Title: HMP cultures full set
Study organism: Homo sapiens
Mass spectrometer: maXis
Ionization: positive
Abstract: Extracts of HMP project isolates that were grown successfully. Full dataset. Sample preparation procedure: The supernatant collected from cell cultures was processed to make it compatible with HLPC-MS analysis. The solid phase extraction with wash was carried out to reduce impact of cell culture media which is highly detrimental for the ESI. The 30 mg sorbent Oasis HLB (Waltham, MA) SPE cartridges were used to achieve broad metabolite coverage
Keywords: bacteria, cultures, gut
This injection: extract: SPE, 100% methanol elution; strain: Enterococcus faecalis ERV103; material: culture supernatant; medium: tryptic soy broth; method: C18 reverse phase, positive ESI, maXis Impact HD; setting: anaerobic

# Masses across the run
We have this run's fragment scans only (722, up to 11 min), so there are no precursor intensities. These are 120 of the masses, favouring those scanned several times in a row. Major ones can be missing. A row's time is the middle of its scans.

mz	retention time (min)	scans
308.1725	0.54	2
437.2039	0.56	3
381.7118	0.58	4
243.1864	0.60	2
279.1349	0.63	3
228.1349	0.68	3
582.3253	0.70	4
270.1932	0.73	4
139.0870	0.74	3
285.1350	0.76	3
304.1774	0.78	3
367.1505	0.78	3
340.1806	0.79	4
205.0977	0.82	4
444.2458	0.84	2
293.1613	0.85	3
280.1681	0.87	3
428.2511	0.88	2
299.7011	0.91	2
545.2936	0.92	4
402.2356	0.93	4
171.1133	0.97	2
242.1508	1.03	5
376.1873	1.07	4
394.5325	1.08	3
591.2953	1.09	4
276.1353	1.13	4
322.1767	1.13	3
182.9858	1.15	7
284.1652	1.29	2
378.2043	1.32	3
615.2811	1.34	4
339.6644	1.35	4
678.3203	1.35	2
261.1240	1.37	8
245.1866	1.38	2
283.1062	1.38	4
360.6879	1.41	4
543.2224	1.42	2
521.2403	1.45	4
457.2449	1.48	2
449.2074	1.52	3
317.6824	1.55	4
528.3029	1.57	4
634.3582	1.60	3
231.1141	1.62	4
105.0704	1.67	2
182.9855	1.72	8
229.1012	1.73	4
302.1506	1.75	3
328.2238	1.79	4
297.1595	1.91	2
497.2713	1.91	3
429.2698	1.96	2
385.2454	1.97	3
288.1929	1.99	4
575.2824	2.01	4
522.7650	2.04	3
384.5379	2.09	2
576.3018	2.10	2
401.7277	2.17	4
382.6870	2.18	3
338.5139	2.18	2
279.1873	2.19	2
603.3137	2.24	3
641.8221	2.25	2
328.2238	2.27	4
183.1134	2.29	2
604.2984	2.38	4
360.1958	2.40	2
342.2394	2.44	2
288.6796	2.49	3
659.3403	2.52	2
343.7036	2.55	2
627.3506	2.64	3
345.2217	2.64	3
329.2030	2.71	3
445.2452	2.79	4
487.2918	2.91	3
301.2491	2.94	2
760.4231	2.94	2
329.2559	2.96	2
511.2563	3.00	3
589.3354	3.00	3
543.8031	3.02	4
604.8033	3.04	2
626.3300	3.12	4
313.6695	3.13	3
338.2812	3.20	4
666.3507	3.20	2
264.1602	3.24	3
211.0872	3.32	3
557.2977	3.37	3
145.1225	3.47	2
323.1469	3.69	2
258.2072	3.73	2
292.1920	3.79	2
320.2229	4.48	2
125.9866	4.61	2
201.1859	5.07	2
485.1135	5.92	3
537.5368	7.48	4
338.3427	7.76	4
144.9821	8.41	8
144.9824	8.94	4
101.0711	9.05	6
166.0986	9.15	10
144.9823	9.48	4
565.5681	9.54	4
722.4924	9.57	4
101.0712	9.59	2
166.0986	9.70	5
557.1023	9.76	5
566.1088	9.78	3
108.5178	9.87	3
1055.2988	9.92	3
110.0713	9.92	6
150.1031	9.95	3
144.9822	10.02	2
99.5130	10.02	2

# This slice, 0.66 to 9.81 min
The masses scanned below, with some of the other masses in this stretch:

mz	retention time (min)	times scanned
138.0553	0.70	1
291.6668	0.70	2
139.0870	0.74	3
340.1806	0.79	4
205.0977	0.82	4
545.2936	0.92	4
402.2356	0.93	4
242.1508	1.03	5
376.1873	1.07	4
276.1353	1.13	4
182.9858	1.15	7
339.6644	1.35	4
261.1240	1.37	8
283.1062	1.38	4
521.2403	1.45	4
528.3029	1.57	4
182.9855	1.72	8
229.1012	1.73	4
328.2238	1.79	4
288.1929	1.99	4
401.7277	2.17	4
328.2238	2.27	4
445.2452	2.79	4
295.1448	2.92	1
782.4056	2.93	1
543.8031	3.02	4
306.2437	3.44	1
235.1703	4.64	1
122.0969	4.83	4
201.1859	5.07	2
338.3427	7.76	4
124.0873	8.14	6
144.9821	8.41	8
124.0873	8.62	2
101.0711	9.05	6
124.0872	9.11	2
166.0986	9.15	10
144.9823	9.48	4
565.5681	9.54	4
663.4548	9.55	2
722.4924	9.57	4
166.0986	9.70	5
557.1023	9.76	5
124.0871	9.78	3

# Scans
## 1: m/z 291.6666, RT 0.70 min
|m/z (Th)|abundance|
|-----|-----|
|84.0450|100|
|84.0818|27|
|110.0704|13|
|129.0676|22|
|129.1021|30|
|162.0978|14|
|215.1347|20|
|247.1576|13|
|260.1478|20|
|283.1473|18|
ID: Low-mass fragments fit 84.0818 C5H10N+, 84.0450 C4H6NO+. Often a marker: 84.0818 (lysine or pipecolate immonium), 84.0450 (glutamate or glutamine fragment); isomers are possible.

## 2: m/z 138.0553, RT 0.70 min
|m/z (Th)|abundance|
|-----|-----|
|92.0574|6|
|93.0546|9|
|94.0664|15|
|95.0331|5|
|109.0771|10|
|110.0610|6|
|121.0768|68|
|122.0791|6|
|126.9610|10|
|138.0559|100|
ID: Ion formula C7H8NO2+; adduct and structure open. A better scan would help confirm this.

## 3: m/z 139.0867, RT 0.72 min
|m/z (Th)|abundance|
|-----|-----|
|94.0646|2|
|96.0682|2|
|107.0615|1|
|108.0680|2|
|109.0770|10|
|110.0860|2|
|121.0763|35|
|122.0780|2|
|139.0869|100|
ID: C7H11N2O+; most likely C7H10N2O as [M+H]+. No structure assigned. A better scan would help confirm this. Estimated probability 0.86.
Assigned peaks:
94.0646 C6H8N+
121.0763 C7H9N2+
139.0869 precursor

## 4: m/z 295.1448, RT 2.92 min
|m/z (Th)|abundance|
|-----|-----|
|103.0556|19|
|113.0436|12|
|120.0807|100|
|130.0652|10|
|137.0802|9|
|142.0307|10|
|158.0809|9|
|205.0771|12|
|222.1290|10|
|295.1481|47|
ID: Tentative composition C18H19N2O2+. Estimated probability 0.62.
Assigned peaks:
120.0807 C8H10N+
130.0652 C9H8N+

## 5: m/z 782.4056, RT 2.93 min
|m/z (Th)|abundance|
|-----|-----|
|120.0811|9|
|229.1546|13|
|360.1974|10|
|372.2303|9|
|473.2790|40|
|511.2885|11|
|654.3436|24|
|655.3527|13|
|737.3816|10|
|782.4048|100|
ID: Neutral losses: CH3NO to 737.3816. Low-mass fragments fit 120.0811 C8H10N+. Often a marker: 120.0811 (phenylalanine immonium); isomers are possible.

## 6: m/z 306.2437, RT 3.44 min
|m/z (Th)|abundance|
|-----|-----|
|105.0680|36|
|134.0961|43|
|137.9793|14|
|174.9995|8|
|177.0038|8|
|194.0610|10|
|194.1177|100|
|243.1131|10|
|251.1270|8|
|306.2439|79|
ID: Tentative composition C19H32NO2+. Estimated probability 0.82.
Assigned peaks:
134.0961 C9H12N+
194.1177 C11H16NO2+
306.2439 precursor

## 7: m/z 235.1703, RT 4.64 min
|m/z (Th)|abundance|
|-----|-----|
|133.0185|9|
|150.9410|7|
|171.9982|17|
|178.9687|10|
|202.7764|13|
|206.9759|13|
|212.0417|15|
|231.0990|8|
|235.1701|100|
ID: Tentative composition C15H23O2+. A better scan would help confirm this.

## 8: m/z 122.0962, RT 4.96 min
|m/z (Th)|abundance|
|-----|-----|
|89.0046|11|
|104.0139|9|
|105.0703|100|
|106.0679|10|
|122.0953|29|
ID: Ion formula C8H12N+; adduct and structure open. Estimated probability 1.00.
Assigned peaks:
105.0703 C8H9+
122.0953 precursor

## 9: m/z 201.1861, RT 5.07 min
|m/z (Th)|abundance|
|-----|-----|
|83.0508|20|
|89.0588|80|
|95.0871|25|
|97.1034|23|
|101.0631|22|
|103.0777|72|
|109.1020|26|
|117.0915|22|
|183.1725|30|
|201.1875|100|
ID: Low-mass fragments fit 117.0915 C6H13O2+.

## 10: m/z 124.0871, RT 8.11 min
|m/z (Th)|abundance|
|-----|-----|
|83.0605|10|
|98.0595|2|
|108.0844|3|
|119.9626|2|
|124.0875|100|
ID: Ion formula C6H10N3+; adduct and structure open. Estimated probability 0.96.
Assigned peaks:
83.0605 C4H7N2+
124.0875 precursor

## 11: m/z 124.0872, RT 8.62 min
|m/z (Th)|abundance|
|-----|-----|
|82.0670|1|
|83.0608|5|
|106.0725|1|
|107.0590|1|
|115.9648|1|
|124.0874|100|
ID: Ion formula C6H10N3+; adduct and structure open. Estimated probability 1.00.
Assigned peaks:
83.0608 C4H7N2+
107.0590 C6H7N2+
124.0874 precursor

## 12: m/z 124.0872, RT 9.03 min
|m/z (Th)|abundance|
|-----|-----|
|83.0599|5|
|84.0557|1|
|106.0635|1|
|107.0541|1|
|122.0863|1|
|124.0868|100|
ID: Ion formula C6H10N3+; adduct and structure open. Estimated probability 1.00.
Assigned peaks:
83.0599 C4H7N2+
84.0557 C3H6N3+
124.0868 precursor

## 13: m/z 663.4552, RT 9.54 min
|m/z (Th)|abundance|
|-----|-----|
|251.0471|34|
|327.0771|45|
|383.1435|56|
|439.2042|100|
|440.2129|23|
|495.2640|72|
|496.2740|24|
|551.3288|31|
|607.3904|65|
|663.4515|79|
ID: Formula C42H63O4P, ion [M+H]+. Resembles Tris(2,4-di-tert-butylphenyl)phosphate (CC(C)(C)c1ccc(OP(=O)(Oc2ccc(C(C)(C)C)cc2C(C)(C)C)Oc2ccc(C(C)(C)C)cc2C(C)(C)C)c(C(C)(C)C)c1) but not peak for peak; possibly an isomer. (Organic acids and derivatives > Organic phosphoric acids and derivatives).
Assigned peaks:
439.2042 C26H32O4P+
440.2129 C26H33O4P+•
495.2640 C30H40O4P+
496.2740 C30H41O4P+•
551.3288 C34H48O4P+
607.3904 C38H56O4P+
663.4515 precursor

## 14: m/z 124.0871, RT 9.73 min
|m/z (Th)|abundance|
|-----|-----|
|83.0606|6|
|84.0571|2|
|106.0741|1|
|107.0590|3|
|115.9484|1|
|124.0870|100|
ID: Ion formula C6H10N3+; adduct and structure open. Estimated probability 1.00.
Assigned peaks:
83.0606 C4H7N2+
107.0590 C6H7N2+
124.0870 precursor

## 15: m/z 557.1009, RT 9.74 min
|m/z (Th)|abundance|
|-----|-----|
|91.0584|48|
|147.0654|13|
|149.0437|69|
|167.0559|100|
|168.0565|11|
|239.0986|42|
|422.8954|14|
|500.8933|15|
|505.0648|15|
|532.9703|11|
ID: Likely siloxane background ion. Estimated probability 0.95.

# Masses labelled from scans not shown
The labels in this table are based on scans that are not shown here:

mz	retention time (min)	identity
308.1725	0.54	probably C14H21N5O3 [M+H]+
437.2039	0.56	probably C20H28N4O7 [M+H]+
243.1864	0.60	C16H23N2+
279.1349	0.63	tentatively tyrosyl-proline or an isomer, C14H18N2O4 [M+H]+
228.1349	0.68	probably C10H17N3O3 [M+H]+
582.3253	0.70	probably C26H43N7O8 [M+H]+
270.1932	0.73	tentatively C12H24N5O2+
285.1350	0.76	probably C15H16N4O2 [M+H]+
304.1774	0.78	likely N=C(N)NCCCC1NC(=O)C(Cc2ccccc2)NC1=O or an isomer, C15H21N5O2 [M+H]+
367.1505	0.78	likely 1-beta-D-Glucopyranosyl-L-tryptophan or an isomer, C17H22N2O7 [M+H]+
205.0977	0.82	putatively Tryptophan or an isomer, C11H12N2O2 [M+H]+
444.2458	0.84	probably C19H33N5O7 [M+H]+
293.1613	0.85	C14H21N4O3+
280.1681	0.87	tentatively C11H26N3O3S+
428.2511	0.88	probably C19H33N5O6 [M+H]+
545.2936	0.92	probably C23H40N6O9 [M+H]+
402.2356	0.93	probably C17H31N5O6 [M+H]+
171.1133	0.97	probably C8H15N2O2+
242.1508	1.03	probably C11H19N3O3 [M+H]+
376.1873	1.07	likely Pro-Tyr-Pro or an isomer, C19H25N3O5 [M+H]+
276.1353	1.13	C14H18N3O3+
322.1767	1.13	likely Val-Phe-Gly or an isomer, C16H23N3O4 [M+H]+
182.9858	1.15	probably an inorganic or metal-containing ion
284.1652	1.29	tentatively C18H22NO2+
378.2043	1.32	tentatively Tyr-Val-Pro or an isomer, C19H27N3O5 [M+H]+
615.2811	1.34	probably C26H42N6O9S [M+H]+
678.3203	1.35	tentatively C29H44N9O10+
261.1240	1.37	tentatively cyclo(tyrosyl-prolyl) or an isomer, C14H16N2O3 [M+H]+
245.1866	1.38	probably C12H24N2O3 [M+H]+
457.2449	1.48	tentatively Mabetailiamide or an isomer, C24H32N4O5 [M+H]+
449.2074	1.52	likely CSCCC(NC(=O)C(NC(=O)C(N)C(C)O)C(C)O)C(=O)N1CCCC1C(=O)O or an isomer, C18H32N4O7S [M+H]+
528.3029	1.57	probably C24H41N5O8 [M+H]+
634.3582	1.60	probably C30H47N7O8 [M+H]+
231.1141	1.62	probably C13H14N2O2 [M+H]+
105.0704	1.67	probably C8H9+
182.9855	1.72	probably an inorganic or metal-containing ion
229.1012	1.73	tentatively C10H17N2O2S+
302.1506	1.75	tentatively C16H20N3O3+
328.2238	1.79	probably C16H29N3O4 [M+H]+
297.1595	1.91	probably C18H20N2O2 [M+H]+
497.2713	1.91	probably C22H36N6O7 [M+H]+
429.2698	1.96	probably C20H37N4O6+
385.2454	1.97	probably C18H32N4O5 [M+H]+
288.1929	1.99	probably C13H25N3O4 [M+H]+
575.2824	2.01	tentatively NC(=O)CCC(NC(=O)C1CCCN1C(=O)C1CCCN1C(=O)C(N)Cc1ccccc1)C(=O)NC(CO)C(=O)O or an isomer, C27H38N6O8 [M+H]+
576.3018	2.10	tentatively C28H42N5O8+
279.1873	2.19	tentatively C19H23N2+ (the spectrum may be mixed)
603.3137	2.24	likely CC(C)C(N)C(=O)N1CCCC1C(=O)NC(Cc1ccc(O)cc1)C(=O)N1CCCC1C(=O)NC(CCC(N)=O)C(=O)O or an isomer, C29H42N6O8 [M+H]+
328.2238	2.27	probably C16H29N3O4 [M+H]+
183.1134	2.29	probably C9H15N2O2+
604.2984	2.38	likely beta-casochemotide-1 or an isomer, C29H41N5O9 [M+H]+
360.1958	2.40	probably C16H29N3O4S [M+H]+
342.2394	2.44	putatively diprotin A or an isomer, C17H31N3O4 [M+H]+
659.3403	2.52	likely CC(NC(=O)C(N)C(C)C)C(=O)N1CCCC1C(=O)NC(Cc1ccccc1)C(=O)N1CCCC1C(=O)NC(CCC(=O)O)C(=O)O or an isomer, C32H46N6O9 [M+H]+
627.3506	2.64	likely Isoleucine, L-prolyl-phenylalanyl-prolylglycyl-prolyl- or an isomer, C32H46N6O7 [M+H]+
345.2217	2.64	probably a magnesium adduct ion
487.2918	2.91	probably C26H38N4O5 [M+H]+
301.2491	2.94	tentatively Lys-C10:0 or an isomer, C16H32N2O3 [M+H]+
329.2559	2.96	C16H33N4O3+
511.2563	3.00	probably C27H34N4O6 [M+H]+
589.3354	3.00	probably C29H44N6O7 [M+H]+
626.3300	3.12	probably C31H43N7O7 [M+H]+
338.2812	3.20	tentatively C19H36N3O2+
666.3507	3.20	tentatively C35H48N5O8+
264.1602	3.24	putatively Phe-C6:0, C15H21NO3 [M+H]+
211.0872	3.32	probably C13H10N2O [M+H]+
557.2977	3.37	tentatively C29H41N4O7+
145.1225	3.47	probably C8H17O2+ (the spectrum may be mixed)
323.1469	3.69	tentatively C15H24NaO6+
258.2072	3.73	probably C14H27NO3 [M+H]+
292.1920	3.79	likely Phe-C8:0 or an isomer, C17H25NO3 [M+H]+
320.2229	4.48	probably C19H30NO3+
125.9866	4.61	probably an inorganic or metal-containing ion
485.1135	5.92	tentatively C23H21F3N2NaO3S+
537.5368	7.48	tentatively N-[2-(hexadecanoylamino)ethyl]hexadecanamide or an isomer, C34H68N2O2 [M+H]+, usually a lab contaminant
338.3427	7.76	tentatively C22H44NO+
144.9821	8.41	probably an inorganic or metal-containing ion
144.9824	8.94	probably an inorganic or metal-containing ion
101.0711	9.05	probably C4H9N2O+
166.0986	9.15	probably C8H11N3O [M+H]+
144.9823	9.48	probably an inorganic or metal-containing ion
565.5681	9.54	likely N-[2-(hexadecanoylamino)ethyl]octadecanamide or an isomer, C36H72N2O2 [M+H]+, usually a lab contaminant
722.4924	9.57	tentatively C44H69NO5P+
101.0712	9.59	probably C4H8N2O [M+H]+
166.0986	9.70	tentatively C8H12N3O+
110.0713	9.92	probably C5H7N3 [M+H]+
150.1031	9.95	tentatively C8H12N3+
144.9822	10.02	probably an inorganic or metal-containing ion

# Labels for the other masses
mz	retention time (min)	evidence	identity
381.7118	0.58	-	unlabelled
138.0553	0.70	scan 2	probably C7H8NO2+
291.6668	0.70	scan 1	unlabelled
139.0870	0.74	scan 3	probably C7H10N2O [M+H]+
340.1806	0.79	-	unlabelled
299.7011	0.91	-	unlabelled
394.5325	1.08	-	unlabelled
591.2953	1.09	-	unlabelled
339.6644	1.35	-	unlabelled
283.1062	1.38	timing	probably [M+Na]+ of the molecule that gives 261.1240 (tentatively cyclo(tyrosyl-prolyl) or an isomer)
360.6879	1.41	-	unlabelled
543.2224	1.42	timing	probably [2M+Na]+ of the molecule that gives 261.1240 (tentatively cyclo(tyrosyl-prolyl) or an isomer)
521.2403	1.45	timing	probably [2M+H]+ of the molecule that gives 261.1240 (tentatively cyclo(tyrosyl-prolyl) or an isomer)
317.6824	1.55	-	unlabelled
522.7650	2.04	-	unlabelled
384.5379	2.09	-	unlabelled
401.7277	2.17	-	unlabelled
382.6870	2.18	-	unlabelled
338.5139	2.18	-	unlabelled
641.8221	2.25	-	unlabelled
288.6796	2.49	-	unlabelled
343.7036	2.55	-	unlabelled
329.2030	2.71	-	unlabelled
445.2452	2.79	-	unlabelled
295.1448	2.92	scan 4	tentatively C18H19N2O2+
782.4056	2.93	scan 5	unlabelled
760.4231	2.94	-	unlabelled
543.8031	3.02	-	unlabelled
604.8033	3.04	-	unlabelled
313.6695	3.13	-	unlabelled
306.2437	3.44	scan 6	tentatively C19H32NO2+
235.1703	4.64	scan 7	tentatively C15H23O2+
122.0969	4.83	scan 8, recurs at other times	C8H12N+ (perhaps background, or a peak's tail)
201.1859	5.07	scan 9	unlabelled
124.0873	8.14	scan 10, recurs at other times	C6H10N3+ (perhaps background, or a peak's tail)
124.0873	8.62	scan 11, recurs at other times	C6H10N3+ (perhaps background, or a peak's tail)
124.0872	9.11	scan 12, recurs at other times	C6H10N3+ (perhaps background, or a peak's tail)
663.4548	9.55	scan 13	tentatively Tris(2,4-di-tert-butylphenyl)phosphate or an isomer, C42H63O4P [M+H]+, usually a lab contaminant
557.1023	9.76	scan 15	probably a siloxane background ion
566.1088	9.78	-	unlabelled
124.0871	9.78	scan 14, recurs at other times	C6H10N3+ (perhaps background, or a peak's tail)
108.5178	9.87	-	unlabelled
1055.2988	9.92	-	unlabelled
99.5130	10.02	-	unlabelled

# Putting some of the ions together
- At 1.37 min, 4 masses probably come from one molecule, tentatively cyclo(tyrosyl-prolyl) or an isomer (C14H16N2O3): 261.1240 [M+H]+, 283.1062 [M+Na]+, 521.2403 [2M+H]+ and 543.2224 [2M+Na]+.